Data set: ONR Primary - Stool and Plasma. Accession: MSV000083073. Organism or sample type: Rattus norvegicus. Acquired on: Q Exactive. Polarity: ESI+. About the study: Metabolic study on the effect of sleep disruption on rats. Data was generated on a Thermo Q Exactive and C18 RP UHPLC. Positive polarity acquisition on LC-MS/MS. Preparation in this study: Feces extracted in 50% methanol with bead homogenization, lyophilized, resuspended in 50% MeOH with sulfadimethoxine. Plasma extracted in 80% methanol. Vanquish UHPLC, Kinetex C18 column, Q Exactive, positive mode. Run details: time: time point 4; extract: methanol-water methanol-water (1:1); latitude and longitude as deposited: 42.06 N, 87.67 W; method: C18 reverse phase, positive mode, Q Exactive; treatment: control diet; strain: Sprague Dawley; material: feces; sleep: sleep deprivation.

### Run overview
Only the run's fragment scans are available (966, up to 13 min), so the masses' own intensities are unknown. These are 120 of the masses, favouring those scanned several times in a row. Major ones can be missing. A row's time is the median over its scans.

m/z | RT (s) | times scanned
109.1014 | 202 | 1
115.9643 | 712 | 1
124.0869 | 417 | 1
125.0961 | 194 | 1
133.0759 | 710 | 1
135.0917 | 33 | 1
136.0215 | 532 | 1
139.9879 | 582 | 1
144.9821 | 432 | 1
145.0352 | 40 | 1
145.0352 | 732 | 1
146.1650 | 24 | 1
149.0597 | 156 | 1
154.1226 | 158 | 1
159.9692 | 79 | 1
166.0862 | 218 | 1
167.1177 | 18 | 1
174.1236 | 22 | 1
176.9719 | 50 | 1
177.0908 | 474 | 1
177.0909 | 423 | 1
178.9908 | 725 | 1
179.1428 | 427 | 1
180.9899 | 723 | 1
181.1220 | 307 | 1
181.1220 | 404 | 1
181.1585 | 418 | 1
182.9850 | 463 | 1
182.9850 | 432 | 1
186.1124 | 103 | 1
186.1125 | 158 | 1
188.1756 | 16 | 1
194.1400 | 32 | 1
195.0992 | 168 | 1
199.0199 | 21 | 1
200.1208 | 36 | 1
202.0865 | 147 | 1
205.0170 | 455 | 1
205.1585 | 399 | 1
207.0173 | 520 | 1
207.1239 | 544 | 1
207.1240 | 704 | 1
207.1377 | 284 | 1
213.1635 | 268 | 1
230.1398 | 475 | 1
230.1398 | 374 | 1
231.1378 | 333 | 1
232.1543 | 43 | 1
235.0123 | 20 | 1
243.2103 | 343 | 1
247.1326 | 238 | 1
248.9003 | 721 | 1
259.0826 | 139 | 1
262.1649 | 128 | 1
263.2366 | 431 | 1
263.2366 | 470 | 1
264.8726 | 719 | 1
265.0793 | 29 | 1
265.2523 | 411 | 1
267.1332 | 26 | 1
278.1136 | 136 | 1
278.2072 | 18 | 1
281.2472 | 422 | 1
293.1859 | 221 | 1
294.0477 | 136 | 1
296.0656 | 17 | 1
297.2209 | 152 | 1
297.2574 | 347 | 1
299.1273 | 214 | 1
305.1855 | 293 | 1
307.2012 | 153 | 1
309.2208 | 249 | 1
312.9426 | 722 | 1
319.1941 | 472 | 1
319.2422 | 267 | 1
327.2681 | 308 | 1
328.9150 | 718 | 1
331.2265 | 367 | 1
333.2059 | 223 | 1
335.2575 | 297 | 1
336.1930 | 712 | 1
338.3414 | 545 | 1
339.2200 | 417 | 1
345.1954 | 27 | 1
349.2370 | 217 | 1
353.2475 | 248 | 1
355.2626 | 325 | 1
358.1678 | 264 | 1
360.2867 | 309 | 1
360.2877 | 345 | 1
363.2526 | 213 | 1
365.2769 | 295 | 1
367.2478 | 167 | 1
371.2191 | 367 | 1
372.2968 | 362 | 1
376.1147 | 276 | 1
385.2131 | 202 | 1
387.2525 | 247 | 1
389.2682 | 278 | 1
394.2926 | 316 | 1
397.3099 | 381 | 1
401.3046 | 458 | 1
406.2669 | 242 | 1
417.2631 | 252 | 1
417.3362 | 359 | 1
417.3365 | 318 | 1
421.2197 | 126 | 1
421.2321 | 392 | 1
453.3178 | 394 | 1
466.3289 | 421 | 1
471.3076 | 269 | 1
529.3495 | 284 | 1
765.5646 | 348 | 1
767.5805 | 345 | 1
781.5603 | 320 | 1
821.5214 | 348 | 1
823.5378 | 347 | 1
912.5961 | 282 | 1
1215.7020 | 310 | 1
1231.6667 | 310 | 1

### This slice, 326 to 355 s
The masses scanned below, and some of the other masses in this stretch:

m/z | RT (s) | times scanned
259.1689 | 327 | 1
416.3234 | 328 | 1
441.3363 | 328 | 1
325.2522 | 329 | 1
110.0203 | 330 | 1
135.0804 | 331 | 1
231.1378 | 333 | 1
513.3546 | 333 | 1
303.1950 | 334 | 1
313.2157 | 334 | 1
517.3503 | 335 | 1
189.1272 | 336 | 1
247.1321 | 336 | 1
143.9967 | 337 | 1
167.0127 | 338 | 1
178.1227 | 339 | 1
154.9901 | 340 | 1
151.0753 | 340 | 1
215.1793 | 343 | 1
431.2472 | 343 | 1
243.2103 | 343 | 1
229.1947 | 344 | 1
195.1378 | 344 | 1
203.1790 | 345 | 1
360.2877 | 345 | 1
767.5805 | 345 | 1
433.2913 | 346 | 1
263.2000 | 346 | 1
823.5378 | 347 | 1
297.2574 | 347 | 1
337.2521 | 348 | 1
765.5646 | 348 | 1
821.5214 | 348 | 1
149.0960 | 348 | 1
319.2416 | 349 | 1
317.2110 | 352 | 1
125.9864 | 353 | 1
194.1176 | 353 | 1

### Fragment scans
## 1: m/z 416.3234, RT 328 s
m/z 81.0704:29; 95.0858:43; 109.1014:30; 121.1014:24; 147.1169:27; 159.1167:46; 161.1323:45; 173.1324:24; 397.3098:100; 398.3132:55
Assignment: Ion formula C27H43O3+; adduct and structure open. Likely class: Steroids and steroid derivatives. What was isolated is the M+1 isotope of that ion.

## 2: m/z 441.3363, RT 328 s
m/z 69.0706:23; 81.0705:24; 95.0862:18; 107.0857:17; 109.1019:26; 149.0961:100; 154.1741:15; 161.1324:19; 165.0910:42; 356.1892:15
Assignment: Likely formula C29H44O3 ([M+H]+, ion C29H45O3+).
Candidates for C29H44O3 [M+H]+, with the chance of each:
  Vatiquinone, CC(C)=CCCC(C)=CCCC(C)=CCCC(C)(O)CCC1=C(C)C(=O)C(C)=C(C)C1=O: 39%
  13'-hydroxy-alpha-tocotrienol, CC(=CCCC(C)=CCCC(C)=CCCC1(C)CCc2c(C)c(O)c(C)c(C)c2O1)CO: 4%
  something else: 57%

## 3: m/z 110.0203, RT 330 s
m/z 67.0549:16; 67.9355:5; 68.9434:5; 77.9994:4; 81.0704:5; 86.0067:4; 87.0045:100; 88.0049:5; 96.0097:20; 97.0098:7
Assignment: Reads as inorganic or metal-containing ion. This scan alone may not settle the call.

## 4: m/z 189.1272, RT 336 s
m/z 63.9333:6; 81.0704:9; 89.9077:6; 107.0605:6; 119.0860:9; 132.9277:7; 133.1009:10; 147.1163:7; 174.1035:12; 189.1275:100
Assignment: Assigned product ions: 133.1009 C10H13+, 119.0860 C9H11+. Tentative composition C13H17O+.
Candidates for C13H16O [M+H]+, with the chance of each:
  2,6,7,8-tetramethyl-2H-chromene, Cc1cc2c(c(C)c1C)OC(C)C=C2: 22%
  9-methylidenetricyclo[6.2.2.01,6]dodec-5-en-4-one, C=C1CC23CCC(=O)C=C2CC1CC3: 4%
  1-(2,3,6-trimethylphenyl)-3-buten-2-one, C=CC(=O)Cc1c(C)ccc(C)c1C: 3%
  something else: 71%

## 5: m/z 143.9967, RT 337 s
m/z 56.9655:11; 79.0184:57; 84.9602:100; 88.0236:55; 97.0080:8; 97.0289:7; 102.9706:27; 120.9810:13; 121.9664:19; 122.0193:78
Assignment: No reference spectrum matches. No confident formula. Small ions: 97.0289 C5H5O2+, 79.0184 C5H3O+.

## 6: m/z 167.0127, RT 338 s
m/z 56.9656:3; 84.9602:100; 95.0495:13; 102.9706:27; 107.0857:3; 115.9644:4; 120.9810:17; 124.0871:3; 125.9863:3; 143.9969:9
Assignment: Reads as inorganic or metal-containing ion.

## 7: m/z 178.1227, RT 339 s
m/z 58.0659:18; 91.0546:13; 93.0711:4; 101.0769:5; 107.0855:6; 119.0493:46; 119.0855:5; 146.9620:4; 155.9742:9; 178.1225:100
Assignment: Assigned ions: 119.0493 C8H7O+, 107.0855 C8H11+, 91.0546 C7H7+, 58.0659 C3H8N+. Likely formula C11H16NO ([M]+, ion C11H16NO+).
Candidates for C11H16NO [M]+, with the chance of each:
  (2-formylphenyl)methyl-trimethylazanium, C[N+](C)(C)Cc1ccccc1C=O: 35%
  trimethyl(phenacyl)azanium, C[N+](C)(C)CC(=O)c1ccccc1: 14%
  (3-formylphenyl)methyl-trimethylazanium, C[N+](C)(C)Cc1cccc(C=O)c1: 12%
  (4-formylphenyl)methyl-trimethylazanium, C[N+](C)(C)Cc1ccc(C=O)cc1: 10%
  something else: 29%

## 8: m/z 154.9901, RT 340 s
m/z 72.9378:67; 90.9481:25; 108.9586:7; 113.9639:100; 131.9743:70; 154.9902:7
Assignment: Reads as inorganic or metal-containing ion.

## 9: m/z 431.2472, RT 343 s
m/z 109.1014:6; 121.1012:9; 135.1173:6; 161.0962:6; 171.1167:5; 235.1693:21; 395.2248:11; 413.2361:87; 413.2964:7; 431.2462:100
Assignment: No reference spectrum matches. No confident formula. Small ions: 171.1167 C13H15+, 135.1173 C10H15+, 121.1012 C9H13+, 109.1014 C8H13+.

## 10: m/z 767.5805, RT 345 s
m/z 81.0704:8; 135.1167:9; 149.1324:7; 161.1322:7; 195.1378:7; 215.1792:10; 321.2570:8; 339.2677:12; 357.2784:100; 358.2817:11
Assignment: Assigned ions: 357.2784 C24H37O2+, 339.2677 C24H35O+. Tentatively CC(CCC(=O)OC1CCC2(C)C(CCC3C2CC(O)C2(C)C(C(C)CCC(=O)O)CCC32)C1)C1CCC2C3CCC4CC(O)CCC4(C)C3CC(O)C12C or a related isomer (C48H78O7, [M+H]+).

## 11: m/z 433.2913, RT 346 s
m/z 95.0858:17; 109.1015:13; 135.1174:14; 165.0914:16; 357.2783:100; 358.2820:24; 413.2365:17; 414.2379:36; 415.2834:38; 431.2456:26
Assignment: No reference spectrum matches. No confident formula. Small ions: 165.0914 C10H13O2+, 135.1174 C10H15+, 109.1015 C8H13+, 95.0858 C7H11+.

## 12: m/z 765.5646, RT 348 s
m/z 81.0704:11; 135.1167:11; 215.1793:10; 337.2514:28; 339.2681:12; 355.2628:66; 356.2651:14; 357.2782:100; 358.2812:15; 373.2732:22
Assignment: Tentatively CC(CCC(=O)OC1CCC2(C)C(C1)CC(O)C1C2CCC2(C)C(C(C)CCC(=O)O)CCC12)C1CCC2C3C(=O)CC4CC(O)CCC4(C)C3CCC12C or a related isomer (C48H76O7, [M+H]+). This scan alone may not settle the call.
Candidates, with the chance of each:
  CC(CCC(=O)OC1CCC2(C)C(C1)CC(O)C1C2CCC2(C)C(C(C)CCC(=O)O)CCC12)C1CCC2C3C(=O)CC4CC(O)CCC4(C)C3CCC12C as [M+H]+: 22%
  CC(CCC(=O)O)C1CCC2C3C(O)CC4CC(OC(=O)CCC(C)C5CCC6C7C(O)CC8CC(O)CCC8(C)C7CC(O)C56C)CCC4(C)C3CCC12C as [M+H-H2O]+: 7%
  CC(CCC(=O)OC1CCC2(C)C(CCC3C2CC(O)C2(C)C(C(C)CCC(=O)O)CCC32)C1)C1CCC2C3CCC4CC(O)CCC4(C)C3CC(=O)C12C as [M+H]+: 4%
  something else: 67%

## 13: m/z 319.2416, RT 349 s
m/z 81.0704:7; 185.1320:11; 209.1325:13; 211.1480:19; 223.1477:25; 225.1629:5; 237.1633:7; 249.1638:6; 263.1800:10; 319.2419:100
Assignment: Fragments: 223.1477 C17H19+, 211.1480 C16H19+. Tentative composition C24H31+.

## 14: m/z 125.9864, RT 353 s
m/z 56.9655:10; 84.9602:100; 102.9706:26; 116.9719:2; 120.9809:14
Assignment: Likely calcium adduct ion: CaC3H4NO2+.

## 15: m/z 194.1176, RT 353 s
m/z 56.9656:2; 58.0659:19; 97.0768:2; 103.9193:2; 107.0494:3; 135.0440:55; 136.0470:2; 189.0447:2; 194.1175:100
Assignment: [M]+ of C11H16NO2; best candidate, uncertain: (4-carboxyphenyl)methyl-trimethylazanium, C[N+](C)(C)Cc1ccc(C(=O)O)cc1.
Candidates for C11H16NO2 [M]+, with the chance of each:
  (4-carboxyphenyl)methyl-trimethylazanium, C[N+](C)(C)Cc1ccc(C(=O)O)cc1: 57%
  (3-carboxyphenyl)methyl-trimethylazanium, C[N+](C)(C)Cc1cccc(C(=O)O)c1: 6%
  something else: 37%

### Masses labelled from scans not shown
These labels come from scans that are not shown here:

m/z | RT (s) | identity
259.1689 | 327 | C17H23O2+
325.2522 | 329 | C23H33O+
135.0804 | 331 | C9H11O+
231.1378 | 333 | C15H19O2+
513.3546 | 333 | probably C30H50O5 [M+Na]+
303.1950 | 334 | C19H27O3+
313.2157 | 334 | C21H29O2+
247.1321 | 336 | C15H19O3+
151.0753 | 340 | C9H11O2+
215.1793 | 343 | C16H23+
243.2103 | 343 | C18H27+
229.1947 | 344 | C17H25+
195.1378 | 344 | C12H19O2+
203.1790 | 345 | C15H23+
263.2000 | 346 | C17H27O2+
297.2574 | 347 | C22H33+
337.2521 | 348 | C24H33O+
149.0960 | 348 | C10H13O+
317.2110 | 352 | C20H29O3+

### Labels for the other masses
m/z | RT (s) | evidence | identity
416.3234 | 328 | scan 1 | perhaps an isotope peak of C27H43O3+
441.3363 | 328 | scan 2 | probably C29H44O3 [M+H]+
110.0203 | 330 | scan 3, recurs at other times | probably an inorganic or metal-containing ion (perhaps background, or a peak's tail)
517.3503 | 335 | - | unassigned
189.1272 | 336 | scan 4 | tentatively C13H17O+
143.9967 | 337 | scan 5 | unassigned
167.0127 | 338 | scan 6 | probably an inorganic or metal-containing ion
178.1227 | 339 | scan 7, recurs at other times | probably C11H16NO [M]+ (perhaps background, or a peak's tail)
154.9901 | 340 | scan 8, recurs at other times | probably an inorganic or metal-containing ion (perhaps background, or a peak's tail)
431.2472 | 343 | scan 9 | unassigned
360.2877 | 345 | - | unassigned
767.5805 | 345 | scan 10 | tentatively CC(CCC(=O)OC1CCC2(C)C(CCC3C2CC(O)C2(C)C(C(C)CCC(=O)O)CCC32)C1)C1CCC2C3CCC4CC(O)CCC4(C)C3CC(O)C12C or an isomer, C48H78O7 [M+H]+
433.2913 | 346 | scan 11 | unassigned
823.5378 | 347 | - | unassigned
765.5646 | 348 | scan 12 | tentatively CC(CCC(=O)OC1CCC2(C)C(C1)CC(O)C1C2CCC2(C)C(C(C)CCC(=O)O)CCC12)C1CCC2C3C(=O)CC4CC(O)CCC4(C)C3CCC12C or an isomer, C48H76O7 [M+H]+
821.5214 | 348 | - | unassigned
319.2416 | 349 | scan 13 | tentatively C24H31+
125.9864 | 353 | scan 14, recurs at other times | probably a calcium adduct ion (perhaps background, or a peak's tail)
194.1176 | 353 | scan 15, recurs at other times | tentatively (4-carboxyphenyl)methyl-trimethylazanium, C11H16NO2 [M]+, usually a lab contaminant (perhaps background, or a peak's tail)